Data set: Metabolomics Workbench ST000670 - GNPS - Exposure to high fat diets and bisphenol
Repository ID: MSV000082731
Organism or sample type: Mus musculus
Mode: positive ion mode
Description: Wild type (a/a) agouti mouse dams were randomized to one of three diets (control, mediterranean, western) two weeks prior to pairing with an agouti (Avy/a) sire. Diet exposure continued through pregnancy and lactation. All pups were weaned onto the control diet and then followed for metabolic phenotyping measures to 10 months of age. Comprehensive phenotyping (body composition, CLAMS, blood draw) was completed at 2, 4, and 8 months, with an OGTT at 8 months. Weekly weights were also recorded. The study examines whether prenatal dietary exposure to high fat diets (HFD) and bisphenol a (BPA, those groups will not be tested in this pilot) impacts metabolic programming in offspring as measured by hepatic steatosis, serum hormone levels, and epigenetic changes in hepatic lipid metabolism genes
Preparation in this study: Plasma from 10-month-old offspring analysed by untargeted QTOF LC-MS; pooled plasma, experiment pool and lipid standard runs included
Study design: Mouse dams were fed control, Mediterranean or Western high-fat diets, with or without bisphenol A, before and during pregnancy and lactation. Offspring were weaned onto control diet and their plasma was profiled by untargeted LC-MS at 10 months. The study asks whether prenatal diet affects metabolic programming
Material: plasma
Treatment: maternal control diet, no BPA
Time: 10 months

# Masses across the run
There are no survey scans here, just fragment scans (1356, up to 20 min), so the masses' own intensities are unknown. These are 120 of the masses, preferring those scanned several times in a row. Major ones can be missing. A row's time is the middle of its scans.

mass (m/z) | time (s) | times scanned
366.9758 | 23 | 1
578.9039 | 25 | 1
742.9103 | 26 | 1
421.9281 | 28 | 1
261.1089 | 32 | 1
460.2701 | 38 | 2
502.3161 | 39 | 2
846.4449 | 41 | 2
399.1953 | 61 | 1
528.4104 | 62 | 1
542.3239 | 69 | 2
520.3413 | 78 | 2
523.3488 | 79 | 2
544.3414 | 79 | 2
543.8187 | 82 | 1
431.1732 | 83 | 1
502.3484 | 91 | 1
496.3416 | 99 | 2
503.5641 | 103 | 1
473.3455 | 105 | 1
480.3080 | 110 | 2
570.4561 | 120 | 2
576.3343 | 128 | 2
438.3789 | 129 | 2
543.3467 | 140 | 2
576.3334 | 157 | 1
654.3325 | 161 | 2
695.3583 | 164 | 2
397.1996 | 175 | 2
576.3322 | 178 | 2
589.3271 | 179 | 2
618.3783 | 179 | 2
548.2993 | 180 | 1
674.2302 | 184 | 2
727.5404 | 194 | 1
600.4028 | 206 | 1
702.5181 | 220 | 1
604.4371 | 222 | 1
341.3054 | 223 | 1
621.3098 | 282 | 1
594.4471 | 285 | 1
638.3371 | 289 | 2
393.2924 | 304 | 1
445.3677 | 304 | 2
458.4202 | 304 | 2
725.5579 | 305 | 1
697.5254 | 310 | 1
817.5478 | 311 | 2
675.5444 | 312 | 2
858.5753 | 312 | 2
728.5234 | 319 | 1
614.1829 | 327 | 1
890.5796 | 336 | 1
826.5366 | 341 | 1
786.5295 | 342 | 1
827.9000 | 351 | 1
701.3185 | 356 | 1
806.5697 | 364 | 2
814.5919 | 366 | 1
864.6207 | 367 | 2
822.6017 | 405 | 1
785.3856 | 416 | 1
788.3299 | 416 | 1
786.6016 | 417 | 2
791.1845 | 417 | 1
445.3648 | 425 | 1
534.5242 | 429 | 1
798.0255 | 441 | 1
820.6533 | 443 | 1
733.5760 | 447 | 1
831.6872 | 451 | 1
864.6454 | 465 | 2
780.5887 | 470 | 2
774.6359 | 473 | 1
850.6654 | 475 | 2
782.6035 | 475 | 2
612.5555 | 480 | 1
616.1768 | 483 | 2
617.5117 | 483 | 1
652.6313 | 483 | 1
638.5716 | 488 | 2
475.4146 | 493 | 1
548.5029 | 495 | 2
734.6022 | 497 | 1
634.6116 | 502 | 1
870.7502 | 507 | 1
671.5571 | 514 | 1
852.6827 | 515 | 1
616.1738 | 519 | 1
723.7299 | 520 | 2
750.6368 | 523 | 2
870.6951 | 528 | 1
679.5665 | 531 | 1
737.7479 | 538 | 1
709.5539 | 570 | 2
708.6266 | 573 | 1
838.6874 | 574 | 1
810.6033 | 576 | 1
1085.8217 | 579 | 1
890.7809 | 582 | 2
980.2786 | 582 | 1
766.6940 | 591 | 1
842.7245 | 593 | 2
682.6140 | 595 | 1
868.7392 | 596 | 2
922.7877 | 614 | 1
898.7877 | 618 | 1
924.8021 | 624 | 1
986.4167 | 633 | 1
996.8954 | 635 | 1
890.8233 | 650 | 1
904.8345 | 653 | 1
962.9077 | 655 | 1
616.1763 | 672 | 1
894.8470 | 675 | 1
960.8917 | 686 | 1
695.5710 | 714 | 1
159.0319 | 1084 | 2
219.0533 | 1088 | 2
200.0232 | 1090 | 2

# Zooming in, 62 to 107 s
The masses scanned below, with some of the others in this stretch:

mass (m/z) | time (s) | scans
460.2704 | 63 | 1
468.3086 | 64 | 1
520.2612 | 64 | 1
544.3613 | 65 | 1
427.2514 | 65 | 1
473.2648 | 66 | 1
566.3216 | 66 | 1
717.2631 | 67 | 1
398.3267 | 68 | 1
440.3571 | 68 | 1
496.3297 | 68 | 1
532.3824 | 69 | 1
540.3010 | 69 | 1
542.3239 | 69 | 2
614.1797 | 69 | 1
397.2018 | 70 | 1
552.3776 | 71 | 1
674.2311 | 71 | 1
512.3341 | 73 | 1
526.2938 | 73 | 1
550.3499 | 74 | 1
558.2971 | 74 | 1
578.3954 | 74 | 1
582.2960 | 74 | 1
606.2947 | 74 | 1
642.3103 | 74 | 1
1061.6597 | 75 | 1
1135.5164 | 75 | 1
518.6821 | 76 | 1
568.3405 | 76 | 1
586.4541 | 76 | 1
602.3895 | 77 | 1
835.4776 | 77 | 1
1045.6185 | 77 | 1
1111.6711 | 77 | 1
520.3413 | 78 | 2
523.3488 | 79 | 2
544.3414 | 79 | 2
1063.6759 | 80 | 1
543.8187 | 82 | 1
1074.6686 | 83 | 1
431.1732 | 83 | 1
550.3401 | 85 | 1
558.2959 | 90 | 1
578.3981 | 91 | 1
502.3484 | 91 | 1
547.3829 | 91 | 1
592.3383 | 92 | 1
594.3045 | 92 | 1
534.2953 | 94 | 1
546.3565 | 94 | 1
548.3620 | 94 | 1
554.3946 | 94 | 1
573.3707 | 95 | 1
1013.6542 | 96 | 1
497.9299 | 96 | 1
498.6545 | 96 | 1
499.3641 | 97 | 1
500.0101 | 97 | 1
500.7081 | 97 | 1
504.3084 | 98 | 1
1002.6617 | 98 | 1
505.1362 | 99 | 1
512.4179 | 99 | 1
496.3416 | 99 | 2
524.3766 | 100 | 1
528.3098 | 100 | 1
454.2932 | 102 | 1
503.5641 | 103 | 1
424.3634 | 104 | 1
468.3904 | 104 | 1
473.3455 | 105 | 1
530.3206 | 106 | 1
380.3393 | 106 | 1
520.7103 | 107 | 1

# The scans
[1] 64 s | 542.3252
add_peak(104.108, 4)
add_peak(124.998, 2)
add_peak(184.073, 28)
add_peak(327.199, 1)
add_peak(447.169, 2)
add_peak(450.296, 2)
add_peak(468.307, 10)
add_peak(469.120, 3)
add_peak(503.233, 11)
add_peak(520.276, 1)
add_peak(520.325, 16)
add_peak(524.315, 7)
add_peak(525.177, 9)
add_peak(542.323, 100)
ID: Neutral losses: H2O to 524.315. The ion is C26H50NNaO7P+. Likely class: Glycerophospholipids. A better scan would help confirm this.

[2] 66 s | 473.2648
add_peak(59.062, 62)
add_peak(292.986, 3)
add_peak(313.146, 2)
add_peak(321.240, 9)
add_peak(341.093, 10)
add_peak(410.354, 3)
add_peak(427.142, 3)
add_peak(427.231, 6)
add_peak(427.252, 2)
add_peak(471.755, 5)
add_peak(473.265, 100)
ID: The ion is C22H43NaO7P+. This ion alone may not settle the call.

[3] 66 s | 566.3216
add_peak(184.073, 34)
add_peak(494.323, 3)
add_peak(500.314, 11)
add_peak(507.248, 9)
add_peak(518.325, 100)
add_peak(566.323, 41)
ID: Probably LPC 20:4, C28H50NO7P, as [M+Na]+. A better scan would help confirm this.

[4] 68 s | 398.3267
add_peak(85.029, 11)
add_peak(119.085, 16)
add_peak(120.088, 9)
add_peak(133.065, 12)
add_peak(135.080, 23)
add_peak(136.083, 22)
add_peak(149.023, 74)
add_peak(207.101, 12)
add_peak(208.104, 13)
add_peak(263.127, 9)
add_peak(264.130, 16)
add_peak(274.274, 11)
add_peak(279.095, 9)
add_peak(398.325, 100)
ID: Fragments with one fitting formula: 85.029 C4H5O2+. No formula scored well. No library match.

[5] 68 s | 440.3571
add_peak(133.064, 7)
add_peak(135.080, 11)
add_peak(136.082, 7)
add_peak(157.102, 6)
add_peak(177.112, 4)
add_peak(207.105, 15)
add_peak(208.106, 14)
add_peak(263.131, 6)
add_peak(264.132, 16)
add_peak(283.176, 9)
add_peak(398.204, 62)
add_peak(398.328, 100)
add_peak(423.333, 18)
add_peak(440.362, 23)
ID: Neutral losses: NH3 to 423.333. Fragments with one fitting formula: 157.102 C12H13+. No formula scored well. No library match.

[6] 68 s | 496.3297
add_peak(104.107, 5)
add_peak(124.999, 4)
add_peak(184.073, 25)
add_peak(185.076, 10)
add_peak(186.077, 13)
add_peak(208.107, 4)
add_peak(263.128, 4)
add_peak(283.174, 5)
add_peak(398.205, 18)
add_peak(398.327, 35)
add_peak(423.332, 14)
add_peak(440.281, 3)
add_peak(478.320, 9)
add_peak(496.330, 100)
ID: Neutral losses: H2O to 478.320. Fragments with one fitting formula: 104.107 C5H14NO+. No formula scored well. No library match.

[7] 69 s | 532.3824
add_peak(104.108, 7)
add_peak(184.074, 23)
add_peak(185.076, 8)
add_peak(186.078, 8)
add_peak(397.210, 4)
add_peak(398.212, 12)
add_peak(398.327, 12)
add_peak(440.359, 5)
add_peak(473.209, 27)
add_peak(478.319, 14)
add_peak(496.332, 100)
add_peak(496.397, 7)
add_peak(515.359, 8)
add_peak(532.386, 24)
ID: Tentative composition C28H54NO8+. A better scan would help confirm this.

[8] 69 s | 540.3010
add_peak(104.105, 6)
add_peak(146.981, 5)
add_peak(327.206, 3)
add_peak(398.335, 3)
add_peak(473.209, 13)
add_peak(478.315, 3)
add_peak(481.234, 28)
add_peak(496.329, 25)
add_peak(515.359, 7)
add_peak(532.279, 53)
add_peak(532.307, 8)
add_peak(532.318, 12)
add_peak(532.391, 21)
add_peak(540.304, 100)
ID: Tentative composition C26H48NNaO7P+. A better scan would help confirm this.

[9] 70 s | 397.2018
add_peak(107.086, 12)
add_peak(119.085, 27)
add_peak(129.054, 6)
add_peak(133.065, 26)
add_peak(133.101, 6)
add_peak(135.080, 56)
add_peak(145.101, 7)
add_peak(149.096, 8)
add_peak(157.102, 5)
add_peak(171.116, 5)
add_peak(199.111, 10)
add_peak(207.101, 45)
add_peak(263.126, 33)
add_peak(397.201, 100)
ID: Tentative composition C24H29O5+.
Candidates for C24H30O6 [M+H-H2O]+, with the chance of each:
- Dimethyldibenzylidene sorbitol, Cc1ccc(C2OC3COC(c4ccc(C)c(C)c4)OC3C(C(O)CO)O2)cc1C (0.10)
- Cc1cc(C)cc(C2OC3COC(c4cc(C)cc(C)c4)OC3C(C(O)CO)O2)c1 (0.03)
- not listed (0.87)

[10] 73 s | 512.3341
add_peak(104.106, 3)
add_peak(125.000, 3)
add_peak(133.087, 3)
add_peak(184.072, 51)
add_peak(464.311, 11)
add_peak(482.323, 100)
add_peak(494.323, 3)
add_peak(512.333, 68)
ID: Neutral losses: CH2O to 482.323. Tentative composition C24H51NO8P+. Likely class: Glycerophospholipids.

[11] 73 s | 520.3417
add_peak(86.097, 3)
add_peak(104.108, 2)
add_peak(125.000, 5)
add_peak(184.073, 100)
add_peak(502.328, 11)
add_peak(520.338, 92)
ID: Fragments are those of a lysophosphatidylcholine. Mass fits LPC 18:2, C26H50NO7P, as [M+H]+.

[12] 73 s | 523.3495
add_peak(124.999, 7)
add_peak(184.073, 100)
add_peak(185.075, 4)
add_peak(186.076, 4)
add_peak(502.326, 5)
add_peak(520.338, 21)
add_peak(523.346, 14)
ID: Tentatively the lipid LPC 17:2 (C25H48NO7P, [M+NH4]+).

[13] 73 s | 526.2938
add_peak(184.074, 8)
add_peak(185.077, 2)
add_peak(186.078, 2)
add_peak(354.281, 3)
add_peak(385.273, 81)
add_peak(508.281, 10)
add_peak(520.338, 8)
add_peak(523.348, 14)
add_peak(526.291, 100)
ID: The ion is C27H45NO7P+. Likely class: Glycerophospholipids.

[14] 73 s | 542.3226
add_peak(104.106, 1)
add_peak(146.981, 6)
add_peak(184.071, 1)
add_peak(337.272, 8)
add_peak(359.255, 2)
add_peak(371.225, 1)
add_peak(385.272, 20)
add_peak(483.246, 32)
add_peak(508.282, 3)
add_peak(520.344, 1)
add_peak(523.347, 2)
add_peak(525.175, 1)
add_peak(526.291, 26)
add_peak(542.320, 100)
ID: Tentatively the lipid LPC 18:2 (C26H50NO7P, [M+Na]+).

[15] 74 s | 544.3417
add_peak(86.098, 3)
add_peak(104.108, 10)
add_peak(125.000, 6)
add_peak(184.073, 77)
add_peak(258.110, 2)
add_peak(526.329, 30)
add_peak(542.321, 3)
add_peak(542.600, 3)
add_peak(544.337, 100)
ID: Lipid: LPC 20:4 (C28H50NO7P, [M+H]+). Double-bond position and branching are not determined.

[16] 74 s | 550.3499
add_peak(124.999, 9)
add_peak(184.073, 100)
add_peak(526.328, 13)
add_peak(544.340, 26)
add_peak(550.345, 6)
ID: Ion C27H53NO8P+, likely [M+H]+ of C27H52NO8P; structure open. Likely class: Glycerophospholipids.

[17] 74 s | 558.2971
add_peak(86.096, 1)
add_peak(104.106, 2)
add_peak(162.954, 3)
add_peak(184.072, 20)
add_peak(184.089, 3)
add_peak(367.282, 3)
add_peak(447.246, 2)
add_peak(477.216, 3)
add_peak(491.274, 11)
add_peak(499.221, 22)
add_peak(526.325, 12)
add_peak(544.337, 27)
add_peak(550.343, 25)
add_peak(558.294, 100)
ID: Elutes with scan 11, and the two masses fit one molecule, C26H50NO7P, as [M+H]+ there and [M+K]+ here. The ion is then C26H50KNO7P+.

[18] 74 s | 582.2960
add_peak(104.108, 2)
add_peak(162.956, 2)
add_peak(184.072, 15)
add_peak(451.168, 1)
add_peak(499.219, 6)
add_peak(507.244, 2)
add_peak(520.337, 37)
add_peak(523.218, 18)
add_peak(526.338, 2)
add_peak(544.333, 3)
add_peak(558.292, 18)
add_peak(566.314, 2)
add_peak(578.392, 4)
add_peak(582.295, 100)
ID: The ion is C28H50KNO7P+. This ion alone may not settle the call.

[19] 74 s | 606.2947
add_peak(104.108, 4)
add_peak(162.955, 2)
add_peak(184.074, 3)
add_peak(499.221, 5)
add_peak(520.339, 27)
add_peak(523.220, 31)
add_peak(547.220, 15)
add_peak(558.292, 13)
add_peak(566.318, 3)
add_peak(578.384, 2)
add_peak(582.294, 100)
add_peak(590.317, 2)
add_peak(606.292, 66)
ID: Neutral losses: C3H9N to 547.220. The ion is C30H50KNO7P+. This ion alone may not settle the call.

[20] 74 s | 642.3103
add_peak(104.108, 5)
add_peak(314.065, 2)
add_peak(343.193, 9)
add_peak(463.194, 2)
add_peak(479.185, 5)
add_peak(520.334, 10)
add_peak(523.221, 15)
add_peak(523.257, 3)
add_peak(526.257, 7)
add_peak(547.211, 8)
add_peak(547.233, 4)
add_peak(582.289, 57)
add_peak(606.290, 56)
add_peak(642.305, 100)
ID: Neutral losses: 2 H2O to 606.290, C2H4O2 to 582.289. Fragments with one fitting formula: 104.108 C5H14NO+. No formula scored well. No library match.

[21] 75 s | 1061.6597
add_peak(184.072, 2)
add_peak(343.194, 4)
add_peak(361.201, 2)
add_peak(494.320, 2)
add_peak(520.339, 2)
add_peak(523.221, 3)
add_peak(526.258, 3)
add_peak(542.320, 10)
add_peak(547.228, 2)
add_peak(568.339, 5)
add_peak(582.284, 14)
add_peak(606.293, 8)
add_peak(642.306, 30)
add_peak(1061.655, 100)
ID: Elutes with scan 11, and together they fit one molecule, C26H50NO7P, as [M+H]+ there and [2M+Na]+ here. Probably LPC 18:2, C26H50NO7P, as [2M+Na]+. This ion alone may not settle the call.

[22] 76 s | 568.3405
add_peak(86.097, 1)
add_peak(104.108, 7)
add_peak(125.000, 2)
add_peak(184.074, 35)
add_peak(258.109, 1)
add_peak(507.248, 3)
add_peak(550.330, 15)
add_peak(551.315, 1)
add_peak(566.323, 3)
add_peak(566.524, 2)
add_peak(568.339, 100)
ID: [M+H]+ of LPC 22:6, C30H50NO7P (rule-based lipid annotation). The chain is known only by its carbons and double bonds.

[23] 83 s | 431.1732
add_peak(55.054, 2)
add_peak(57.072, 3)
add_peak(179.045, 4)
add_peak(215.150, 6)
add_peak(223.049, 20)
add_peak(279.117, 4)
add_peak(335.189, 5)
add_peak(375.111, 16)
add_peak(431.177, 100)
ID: Neutral losses: C4H8 to 375.111. Fragments with one fitting formula: 55.054 C4H7+. No formula scored well. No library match.

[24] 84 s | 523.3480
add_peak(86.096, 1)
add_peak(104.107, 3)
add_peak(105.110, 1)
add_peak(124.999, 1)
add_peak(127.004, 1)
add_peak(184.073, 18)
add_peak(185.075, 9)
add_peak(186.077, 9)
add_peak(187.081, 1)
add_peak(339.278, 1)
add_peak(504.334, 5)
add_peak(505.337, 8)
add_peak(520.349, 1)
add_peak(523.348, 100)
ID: Neutral losses: H2O to 505.337. Tentatively the lipid LPC 17:2 (C25H48NO7P, [M+NH4]+). A better scan would help confirm this.

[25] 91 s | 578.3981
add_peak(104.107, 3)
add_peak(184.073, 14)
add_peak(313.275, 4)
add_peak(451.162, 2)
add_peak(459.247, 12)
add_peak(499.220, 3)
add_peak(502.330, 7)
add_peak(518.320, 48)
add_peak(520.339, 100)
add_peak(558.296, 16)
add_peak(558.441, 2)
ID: Ranked ion formulas (unconfirmed): C31H57NNaO7+, score 0.08. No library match.

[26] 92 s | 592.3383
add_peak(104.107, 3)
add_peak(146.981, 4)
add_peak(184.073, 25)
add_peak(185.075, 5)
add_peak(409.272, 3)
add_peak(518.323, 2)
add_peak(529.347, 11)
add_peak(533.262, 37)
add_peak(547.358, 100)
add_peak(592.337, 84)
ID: Neutral losses: C3H9N to 533.262. Tentative composition C30H52NNaO7P+.

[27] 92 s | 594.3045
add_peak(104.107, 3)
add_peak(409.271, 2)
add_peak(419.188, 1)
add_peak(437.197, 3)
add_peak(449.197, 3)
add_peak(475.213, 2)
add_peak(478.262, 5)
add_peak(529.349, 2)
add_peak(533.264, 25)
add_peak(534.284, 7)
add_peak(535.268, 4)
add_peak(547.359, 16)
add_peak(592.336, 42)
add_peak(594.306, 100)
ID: Neutral losses: C2H4O2 to 534.284. Fragments with one fitting formula: 104.107 C5H14NO+. No formula scored well. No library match.

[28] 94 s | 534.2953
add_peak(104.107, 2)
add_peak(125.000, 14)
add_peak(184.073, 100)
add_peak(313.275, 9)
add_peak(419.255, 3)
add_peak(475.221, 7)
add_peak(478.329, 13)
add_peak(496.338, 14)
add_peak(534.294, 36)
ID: Probably LPC 16:0, C24H50NO7P, as [M+K]+. This ion alone may not settle the call.

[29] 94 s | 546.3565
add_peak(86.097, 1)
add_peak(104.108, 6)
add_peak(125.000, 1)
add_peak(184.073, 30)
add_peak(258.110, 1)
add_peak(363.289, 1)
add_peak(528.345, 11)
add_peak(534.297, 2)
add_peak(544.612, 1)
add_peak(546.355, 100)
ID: [M+H]+ of LPC 20:3, C28H52NO7P (rule-based lipid annotation). The chain is known only by its carbons and double bonds.

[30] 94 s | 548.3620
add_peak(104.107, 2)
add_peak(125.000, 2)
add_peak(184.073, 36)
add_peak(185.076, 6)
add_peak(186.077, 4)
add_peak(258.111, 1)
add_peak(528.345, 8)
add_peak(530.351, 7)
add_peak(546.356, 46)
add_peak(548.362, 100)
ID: Neutral losses: H2O to 530.351. Tentatively the lipid LPC 20:3 (C28H52NO7P, [M+H]+). The selected precursor is its M+2 isotope peak.

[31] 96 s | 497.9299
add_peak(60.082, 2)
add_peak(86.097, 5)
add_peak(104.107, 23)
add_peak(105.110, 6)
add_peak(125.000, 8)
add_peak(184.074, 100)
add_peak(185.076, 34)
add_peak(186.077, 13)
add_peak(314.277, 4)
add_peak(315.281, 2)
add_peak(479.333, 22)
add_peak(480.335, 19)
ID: Fragments with one fitting formula: 104.107 C5H14NO+, 86.097 C5H12N+. Commonly read as 104.107 (choline), though other structures fit. No formula scored well. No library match.

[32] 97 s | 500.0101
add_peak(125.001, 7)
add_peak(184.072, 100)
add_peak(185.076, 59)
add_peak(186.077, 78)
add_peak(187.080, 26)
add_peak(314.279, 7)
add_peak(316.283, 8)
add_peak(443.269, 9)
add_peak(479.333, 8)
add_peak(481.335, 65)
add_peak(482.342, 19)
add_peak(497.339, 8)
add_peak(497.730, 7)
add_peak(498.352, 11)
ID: No formula scored well. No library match.

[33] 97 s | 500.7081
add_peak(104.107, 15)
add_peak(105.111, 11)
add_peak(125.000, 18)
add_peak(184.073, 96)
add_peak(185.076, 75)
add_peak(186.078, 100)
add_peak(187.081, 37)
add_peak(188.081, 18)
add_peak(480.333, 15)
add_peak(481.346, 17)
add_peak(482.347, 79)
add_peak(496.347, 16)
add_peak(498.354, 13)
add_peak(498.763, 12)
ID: Fragments with one fitting formula: 104.107 C5H14NO+. No formula scored well. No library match.

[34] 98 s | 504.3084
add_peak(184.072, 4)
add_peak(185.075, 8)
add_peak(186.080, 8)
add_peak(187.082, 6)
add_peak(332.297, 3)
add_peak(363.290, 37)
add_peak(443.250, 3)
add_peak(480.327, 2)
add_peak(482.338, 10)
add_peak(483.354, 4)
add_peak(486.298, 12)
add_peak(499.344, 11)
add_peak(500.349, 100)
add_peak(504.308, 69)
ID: [M+H]+ of LPE 20:3, C25H46NO7P (rule-based lipid annotation). The chain is known only by its carbons and double bonds.

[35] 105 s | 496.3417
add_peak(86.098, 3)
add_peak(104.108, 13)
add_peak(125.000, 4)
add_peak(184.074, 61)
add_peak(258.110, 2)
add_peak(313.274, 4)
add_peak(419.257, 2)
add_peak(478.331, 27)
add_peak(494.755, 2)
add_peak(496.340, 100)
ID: Level 3: LPC 16:0 | C24H50NO7P | [M+H]+. Branching and the place of the chain on the backbone are not determined.

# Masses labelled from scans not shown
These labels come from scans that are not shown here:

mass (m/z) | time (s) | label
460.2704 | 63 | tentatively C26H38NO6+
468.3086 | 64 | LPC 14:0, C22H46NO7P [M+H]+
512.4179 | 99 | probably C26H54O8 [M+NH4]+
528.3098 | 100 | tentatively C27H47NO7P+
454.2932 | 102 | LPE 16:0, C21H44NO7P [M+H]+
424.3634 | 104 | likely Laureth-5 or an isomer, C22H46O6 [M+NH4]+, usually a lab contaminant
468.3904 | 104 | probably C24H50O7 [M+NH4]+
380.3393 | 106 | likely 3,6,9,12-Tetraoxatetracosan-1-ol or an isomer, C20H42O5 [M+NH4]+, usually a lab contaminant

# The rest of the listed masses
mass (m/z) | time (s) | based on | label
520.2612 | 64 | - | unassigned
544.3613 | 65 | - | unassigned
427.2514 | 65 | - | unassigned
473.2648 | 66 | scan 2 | probably C22H43NaO7P+
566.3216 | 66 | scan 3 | likely LPC 20:4, C28H50NO7P [M+Na]+
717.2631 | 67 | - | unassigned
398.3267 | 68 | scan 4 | unassigned
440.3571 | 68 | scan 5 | unassigned
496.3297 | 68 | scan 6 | unassigned
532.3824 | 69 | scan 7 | tentatively C28H54NO8+
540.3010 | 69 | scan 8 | tentatively C26H48NNaO7P+
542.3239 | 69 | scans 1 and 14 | tentatively LPC 18:2, C26H50NO7P [M+Na]+
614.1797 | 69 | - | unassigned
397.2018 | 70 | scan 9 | tentatively C24H29O5+
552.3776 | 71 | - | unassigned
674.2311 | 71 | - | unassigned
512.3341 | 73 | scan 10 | tentatively C24H51NO8P+
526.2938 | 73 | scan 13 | C27H45NO7P+
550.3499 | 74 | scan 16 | probably C27H52NO8P [M+H]+
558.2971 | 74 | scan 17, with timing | probably [M+K]+ of the molecule that gives 520.3413 (LPC 18:2)
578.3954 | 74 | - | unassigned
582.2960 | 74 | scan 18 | probably C28H50KNO7P+
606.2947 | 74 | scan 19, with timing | probably [M+K]+ of the molecule that gives 568.3405 (LPC 22:6)
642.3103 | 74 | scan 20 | unassigned
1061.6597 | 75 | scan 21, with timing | probably [2M+Na]+ of the molecule that gives 520.3413 (LPC 18:2)
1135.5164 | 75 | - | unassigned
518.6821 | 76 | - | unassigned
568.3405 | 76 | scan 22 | LPC 22:6, C30H50NO7P [M+H]+
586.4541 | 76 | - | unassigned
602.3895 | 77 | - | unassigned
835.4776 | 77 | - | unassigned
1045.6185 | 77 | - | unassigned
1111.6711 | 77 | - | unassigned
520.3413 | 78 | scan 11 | LPC 18:2, C26H50NO7P [M+H]+
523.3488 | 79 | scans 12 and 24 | tentatively LPC 17:2, C25H48NO7P [M+NH4]+
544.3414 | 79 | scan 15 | LPC 20:4, C28H50NO7P [M+H]+
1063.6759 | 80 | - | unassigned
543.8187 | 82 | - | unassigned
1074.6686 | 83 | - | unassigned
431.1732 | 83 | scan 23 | unassigned
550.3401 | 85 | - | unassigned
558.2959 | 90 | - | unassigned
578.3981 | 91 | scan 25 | unassigned
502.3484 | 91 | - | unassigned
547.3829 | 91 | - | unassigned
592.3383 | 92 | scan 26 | tentatively C30H52NNaO7P+
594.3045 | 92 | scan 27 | unassigned
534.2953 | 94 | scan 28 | likely LPC 16:0, C24H50NO7P [M+K]+
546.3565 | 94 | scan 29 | LPC 20:3, C28H52NO7P [M+H]+
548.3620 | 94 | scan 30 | perhaps an isotope peak of C28H53NO7P+
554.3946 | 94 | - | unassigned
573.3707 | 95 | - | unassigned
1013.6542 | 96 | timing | probably [2M+Na]+ of the molecule that gives 496.3416 (LPC 16:0)
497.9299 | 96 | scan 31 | unassigned
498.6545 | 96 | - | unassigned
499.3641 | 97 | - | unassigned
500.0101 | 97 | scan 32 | unassigned
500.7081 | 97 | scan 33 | unassigned
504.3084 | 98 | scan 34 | LPE 20:3, C25H46NO7P [M+H]+
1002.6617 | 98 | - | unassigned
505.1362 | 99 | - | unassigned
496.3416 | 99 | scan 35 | LPC 16:0, C24H50NO7P [M+H]+
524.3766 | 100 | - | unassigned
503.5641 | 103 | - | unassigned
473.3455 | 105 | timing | probably [M+Na]+ of the molecule that gives 468.3904 (C24H50O7)
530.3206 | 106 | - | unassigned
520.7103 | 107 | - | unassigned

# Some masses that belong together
- At 76 s, 2 masses probably come from one molecule, LPC 22:6 (C30H50NO7P): 568.3405 [M+H]+ and 606.2947 [M+K]+.
- At 78 s, 3 masses probably come from one molecule, LPC 18:2 (C26H50NO7P): 520.3413 [M+H]+, 558.2971 [M+K]+ and 1061.6597 [2M+Na]+.
- At 99 s, 2 masses probably come from one molecule, LPC 16:0 (C24H50NO7P): 496.3416 [M+H]+ and 1013.6542 [2M+Na]+.
- At 104 s, 2 masses probably come from one molecule, C24H50O7: 468.3904 [M+NH4]+ and 473.3455 [M+Na]+.